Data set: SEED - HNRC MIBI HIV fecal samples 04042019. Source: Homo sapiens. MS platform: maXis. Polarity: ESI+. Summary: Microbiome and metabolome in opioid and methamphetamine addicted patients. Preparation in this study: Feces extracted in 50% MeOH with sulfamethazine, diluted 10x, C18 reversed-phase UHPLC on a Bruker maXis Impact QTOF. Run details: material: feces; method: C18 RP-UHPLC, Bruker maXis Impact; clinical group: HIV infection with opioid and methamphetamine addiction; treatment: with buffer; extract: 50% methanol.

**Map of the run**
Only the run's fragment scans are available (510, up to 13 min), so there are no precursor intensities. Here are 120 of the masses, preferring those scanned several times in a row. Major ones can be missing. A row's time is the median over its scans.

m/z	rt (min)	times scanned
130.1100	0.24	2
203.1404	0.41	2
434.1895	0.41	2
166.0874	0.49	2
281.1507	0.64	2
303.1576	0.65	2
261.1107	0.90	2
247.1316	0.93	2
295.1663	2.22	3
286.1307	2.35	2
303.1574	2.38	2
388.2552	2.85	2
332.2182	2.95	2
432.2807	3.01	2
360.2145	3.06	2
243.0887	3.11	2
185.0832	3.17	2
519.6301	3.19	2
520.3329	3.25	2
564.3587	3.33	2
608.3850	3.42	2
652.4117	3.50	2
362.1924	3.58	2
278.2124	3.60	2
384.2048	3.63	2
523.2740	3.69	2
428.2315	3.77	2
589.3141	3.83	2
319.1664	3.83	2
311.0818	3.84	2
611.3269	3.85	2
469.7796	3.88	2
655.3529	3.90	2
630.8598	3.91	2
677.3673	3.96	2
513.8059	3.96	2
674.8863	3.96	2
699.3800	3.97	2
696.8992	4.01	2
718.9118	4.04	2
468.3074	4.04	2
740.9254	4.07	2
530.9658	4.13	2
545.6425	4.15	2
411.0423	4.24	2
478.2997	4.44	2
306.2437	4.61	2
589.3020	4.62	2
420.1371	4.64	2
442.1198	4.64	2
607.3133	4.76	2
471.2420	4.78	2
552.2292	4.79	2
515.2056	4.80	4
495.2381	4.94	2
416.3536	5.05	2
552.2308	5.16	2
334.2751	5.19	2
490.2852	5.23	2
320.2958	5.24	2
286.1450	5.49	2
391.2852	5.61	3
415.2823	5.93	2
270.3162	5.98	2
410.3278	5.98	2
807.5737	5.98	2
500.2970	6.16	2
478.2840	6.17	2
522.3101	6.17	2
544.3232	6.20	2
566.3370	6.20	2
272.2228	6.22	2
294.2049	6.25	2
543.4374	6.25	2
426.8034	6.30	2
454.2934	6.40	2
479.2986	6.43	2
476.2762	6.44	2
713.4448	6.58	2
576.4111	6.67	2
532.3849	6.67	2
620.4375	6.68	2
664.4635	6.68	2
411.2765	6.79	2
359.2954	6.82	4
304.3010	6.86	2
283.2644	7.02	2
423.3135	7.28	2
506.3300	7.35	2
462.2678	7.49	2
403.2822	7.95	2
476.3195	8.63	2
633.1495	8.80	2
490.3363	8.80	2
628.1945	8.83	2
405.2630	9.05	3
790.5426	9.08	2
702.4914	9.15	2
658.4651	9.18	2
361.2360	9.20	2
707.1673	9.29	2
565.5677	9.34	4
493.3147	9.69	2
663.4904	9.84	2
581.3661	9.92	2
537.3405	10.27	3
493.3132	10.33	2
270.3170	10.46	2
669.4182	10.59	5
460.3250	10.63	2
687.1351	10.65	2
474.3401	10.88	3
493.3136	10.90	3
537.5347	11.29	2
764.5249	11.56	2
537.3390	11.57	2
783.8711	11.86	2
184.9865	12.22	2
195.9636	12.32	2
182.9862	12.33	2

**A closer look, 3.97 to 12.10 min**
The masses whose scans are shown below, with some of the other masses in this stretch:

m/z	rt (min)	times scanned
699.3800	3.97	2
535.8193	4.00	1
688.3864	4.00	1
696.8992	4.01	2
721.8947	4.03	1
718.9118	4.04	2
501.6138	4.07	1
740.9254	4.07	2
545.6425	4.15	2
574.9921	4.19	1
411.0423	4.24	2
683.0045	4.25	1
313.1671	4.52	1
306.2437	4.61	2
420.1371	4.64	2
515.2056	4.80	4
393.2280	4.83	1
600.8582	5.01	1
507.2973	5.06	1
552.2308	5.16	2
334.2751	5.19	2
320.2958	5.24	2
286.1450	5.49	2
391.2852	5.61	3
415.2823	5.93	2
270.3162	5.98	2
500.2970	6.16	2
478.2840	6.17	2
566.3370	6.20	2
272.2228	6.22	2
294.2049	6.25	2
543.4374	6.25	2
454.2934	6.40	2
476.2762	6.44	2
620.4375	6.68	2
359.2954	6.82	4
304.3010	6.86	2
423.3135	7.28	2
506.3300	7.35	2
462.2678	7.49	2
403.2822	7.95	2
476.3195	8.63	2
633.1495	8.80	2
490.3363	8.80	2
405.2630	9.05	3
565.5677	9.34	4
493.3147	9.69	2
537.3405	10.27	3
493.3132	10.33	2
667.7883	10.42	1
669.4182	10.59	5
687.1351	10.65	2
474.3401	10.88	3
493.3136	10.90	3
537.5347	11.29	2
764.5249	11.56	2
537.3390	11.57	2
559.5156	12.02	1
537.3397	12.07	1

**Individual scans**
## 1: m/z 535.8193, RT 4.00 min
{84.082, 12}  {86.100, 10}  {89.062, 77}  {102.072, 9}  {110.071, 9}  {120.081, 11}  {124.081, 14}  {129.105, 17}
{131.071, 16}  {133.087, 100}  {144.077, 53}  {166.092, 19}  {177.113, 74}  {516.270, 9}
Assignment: Low-mass fragments fit 144.077 C5H10N3O2+, 133.087 C6H13O3+, 110.071 C5H8N3+, 84.082 C5H10N+. Formula: undetermined. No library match.

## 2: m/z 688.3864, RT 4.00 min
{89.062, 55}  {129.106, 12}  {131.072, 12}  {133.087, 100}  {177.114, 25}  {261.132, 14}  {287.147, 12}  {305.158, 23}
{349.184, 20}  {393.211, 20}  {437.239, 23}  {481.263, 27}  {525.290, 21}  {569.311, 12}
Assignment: Low-mass fragments fit 133.087 C6H13O3+, 131.072 C6H11O3+. Formula: undetermined. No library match.

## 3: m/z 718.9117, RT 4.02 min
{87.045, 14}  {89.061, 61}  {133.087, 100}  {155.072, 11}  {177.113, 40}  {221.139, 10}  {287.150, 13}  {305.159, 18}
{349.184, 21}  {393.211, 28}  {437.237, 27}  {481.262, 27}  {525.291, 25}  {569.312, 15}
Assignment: Low-mass fragments fit 155.072 C8H11O3+, 133.087 C6H13O3+, 89.061 C4H9O2+, 87.045 C4H7O2+. Formula: undetermined. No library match.

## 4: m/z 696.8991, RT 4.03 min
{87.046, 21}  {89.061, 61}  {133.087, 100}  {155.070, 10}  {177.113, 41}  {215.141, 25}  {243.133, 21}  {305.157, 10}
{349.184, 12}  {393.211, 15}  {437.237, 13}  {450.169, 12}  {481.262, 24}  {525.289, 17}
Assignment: Low-mass fragments fit 87.046 C4H7O2+. Formula: undetermined. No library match.

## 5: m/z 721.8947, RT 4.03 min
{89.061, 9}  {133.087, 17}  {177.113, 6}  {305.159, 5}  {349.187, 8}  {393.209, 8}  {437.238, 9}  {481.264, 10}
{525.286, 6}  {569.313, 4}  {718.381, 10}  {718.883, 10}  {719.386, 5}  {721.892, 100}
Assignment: Low-mass fragments fit 133.087 C6H13O3+, 89.061 C4H9O2+. Formula: undetermined. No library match.

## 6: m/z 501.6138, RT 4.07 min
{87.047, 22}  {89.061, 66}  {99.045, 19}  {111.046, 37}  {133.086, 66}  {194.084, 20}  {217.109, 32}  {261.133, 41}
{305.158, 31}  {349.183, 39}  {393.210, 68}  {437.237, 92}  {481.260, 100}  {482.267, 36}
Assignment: Low-mass fragments fit 99.045 C5H7O2+, 89.061 C4H9O2+. Formula: undetermined. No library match.

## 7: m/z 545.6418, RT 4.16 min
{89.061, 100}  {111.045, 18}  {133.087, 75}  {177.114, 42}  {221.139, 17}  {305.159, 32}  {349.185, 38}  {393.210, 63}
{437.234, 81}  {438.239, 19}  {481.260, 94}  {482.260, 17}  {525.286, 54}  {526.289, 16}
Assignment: Low-mass fragments fit 111.045 C6H7O2+, 89.061 C4H9O2+. Formula: undetermined. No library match.

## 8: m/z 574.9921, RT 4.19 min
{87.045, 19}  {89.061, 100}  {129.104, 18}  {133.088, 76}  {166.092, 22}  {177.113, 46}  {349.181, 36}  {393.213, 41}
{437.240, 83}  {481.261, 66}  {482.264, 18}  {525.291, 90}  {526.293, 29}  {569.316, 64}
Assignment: Low-mass fragments fit 133.088 C6H13O3+, 129.104 C6H13N2O+, 87.045 C4H7O2+. Formula: undetermined. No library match.

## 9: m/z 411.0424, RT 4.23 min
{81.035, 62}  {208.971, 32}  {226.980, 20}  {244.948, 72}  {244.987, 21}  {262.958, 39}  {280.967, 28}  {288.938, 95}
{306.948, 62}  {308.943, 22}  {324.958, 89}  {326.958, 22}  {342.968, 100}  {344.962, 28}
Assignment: Reads as inorganic or metal-containing ion.

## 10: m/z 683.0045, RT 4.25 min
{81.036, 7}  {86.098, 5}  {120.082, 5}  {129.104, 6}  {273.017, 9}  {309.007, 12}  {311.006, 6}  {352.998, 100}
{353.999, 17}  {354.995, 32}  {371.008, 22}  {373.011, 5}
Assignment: Low-mass fragments fit 129.104 C6H13N2O+, 86.098 C5H12N+. Formula: undetermined. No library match.

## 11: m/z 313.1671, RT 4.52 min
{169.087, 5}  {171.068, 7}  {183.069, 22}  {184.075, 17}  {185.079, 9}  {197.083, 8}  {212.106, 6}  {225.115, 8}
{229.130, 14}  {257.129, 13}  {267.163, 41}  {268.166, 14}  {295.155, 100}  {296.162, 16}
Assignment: Ion formula probably C17H21N4O2+.

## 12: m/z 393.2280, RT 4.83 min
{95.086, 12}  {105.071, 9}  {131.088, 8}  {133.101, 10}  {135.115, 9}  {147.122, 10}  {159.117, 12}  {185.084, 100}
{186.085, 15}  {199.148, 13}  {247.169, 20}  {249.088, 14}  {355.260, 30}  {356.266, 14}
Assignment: Ion formula probably C22H33O6+. Much of the strong signal is not assigned to this ion.

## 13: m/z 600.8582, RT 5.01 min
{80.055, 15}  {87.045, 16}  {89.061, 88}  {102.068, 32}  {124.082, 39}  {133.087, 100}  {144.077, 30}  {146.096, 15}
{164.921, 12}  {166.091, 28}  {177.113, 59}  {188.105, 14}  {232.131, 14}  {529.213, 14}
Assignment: Low-mass fragments fit 144.077 C5H10N3O2+, 133.087 C6H13O3+, 89.061 C4H9O2+, 87.045 C4H7O2+. Formula: undetermined. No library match.

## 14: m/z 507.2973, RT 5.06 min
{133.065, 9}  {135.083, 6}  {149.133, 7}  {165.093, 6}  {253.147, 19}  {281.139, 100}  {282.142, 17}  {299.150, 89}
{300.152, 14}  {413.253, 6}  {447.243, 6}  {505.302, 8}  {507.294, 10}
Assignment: Low-mass fragments fit 165.093 C10H13O2+, 149.133 C11H17+. Formula: undetermined. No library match.

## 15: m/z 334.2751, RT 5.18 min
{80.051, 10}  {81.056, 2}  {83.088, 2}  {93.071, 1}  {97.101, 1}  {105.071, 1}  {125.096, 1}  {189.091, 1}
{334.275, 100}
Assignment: [M]+ of C21H36NO2; probably 16-pyridin-1-ium-1-ylhexadecanoic acid, O=C(O)CCCCCCCCCCCCCCC[n+]1ccccc1 or a near isomer.
Peak assignments:
  334.275 precursor
  105.071 C8H9+
  93.071 C7H9+
  80.051 C5H6N+

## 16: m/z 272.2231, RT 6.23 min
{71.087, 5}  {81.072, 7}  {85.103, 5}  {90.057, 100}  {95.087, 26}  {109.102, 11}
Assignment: Ion formula probably C15H30NO3+. Class: Carboxylic acids and derivatives. This ion alone may not settle the call.
Peak assignments:
  109.102 C8H13+
  95.087 C7H11+
  90.057 C3H8NO2+
  85.103 C6H13+
  71.087 C5H11+

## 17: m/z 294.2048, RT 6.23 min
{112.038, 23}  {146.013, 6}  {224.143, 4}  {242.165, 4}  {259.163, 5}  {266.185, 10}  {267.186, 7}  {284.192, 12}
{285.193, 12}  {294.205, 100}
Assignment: Tentatively N-Dodecanoyl-N-methylglycine, CCCCCCCCCCCC(=O)N(C)CC(=O)O or a related isomer (C15H29NO3, [M+Na]+).

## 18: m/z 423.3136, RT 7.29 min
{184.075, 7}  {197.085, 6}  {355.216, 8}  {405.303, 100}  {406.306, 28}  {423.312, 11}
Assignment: Candidate ion formulas, none certain: C25H43O5+ 0.71; C26H39N4O+ 0.20. The first would be C25H42O5 as [M+H]+. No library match.

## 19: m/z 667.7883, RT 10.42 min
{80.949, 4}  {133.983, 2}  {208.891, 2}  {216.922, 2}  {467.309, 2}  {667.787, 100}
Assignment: Reads as inorganic or metal-containing ion.

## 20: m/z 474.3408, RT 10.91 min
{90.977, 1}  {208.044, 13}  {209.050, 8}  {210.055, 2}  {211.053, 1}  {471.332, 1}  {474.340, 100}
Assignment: Candidate ion formulas, none certain: C23H49NNaO7+ 0.20. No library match.

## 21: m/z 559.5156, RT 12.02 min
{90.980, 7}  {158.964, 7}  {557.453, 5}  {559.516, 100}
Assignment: Reads as inorganic or metal-containing ion. This scan alone may not settle the call.

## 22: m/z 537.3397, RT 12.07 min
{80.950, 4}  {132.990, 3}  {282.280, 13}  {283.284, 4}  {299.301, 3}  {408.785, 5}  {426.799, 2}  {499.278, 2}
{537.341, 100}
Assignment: Ion formula probably C28H50NaO8+. This ion alone may not settle the call.

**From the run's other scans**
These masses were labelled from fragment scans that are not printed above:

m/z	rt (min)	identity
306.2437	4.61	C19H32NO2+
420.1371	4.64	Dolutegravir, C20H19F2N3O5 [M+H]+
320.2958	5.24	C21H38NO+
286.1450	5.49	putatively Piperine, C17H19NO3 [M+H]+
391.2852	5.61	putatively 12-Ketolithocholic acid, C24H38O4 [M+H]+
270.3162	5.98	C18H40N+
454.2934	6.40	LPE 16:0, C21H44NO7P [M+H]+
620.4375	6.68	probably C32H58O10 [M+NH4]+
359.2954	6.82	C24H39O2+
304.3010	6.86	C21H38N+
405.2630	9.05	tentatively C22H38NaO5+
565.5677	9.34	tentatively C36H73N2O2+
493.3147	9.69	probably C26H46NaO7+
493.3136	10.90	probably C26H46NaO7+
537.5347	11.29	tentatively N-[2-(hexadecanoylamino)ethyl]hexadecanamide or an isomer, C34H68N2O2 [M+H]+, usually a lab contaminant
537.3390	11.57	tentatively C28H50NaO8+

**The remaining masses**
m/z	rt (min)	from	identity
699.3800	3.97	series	likely an ethoxylated polymer, one of a series with steps of C2H4O
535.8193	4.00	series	likely an ethoxylated polymer, one of a series with steps of C2H4O
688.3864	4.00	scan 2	no label
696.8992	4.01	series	likely an ethoxylated polymer, one of a series with steps of C2H4O
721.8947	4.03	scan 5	no label
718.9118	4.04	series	likely an ethoxylated polymer, one of a series with steps of C2H4O
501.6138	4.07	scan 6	no label
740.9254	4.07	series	likely an ethoxylated polymer, one of a series with steps of C2H4O
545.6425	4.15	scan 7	no label
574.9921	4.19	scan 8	no label
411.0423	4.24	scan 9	probably an inorganic or metal-containing ion
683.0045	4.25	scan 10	no label
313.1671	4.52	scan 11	tentatively C17H21N4O2+
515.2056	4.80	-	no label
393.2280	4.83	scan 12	tentatively C22H33O6+ (the spectrum may be mixed)
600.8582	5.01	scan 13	no label
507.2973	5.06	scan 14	no label
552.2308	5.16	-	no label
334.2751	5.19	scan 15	likely 16-pyridin-1-ium-1-ylhexadecanoic acid or an isomer, C21H36NO2 [M]+
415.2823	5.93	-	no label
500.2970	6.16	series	likely an ethoxylated polymer, one of a series with steps of C2H4O
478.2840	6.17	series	likely an ethoxylated polymer, one of a series with steps of C2H4O
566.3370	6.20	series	likely an ethoxylated polymer, one of a series with steps of C2H4O
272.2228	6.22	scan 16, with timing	probably [M+H]+ of the molecule that gives 294.2049 (tentatively N-Dodecanoyl-N-methylglycine or an isomer), usually a lab contaminant
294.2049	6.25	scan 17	tentatively N-Dodecanoyl-N-methylglycine or an isomer, C15H29NO3 [M+Na]+, usually a lab contaminant
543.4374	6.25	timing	probably [2M+H]+ of the molecule that gives 294.2049 (tentatively N-Dodecanoyl-N-methylglycine or an isomer), usually a lab contaminant
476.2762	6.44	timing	probably [M+Na]+ of the molecule that gives 454.2934 (LPE 16:0)
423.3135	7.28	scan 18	no label
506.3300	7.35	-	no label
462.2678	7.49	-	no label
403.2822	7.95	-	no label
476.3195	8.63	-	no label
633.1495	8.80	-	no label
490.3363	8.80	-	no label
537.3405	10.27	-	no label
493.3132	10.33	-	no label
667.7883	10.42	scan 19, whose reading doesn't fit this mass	no label
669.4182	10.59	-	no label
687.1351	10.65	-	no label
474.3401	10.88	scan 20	no label
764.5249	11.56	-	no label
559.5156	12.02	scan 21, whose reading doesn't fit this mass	no label
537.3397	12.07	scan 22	tentatively C28H50NaO8+

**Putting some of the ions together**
- At 6.25 min, 3 masses probably come from one molecule, tentatively N-Dodecanoyl-N-methylglycine or an isomer (C15H29NO3), usually a lab contaminant: 294.2049 [M+Na]+, 272.2228 [M+H]+ and 543.4374 [2M+H]+.
- At 6.40 min, 2 masses probably come from one molecule, LPE 16:0 (C21H44NO7P): 454.2934 [M+H]+ and 476.2762 [M+Na]+.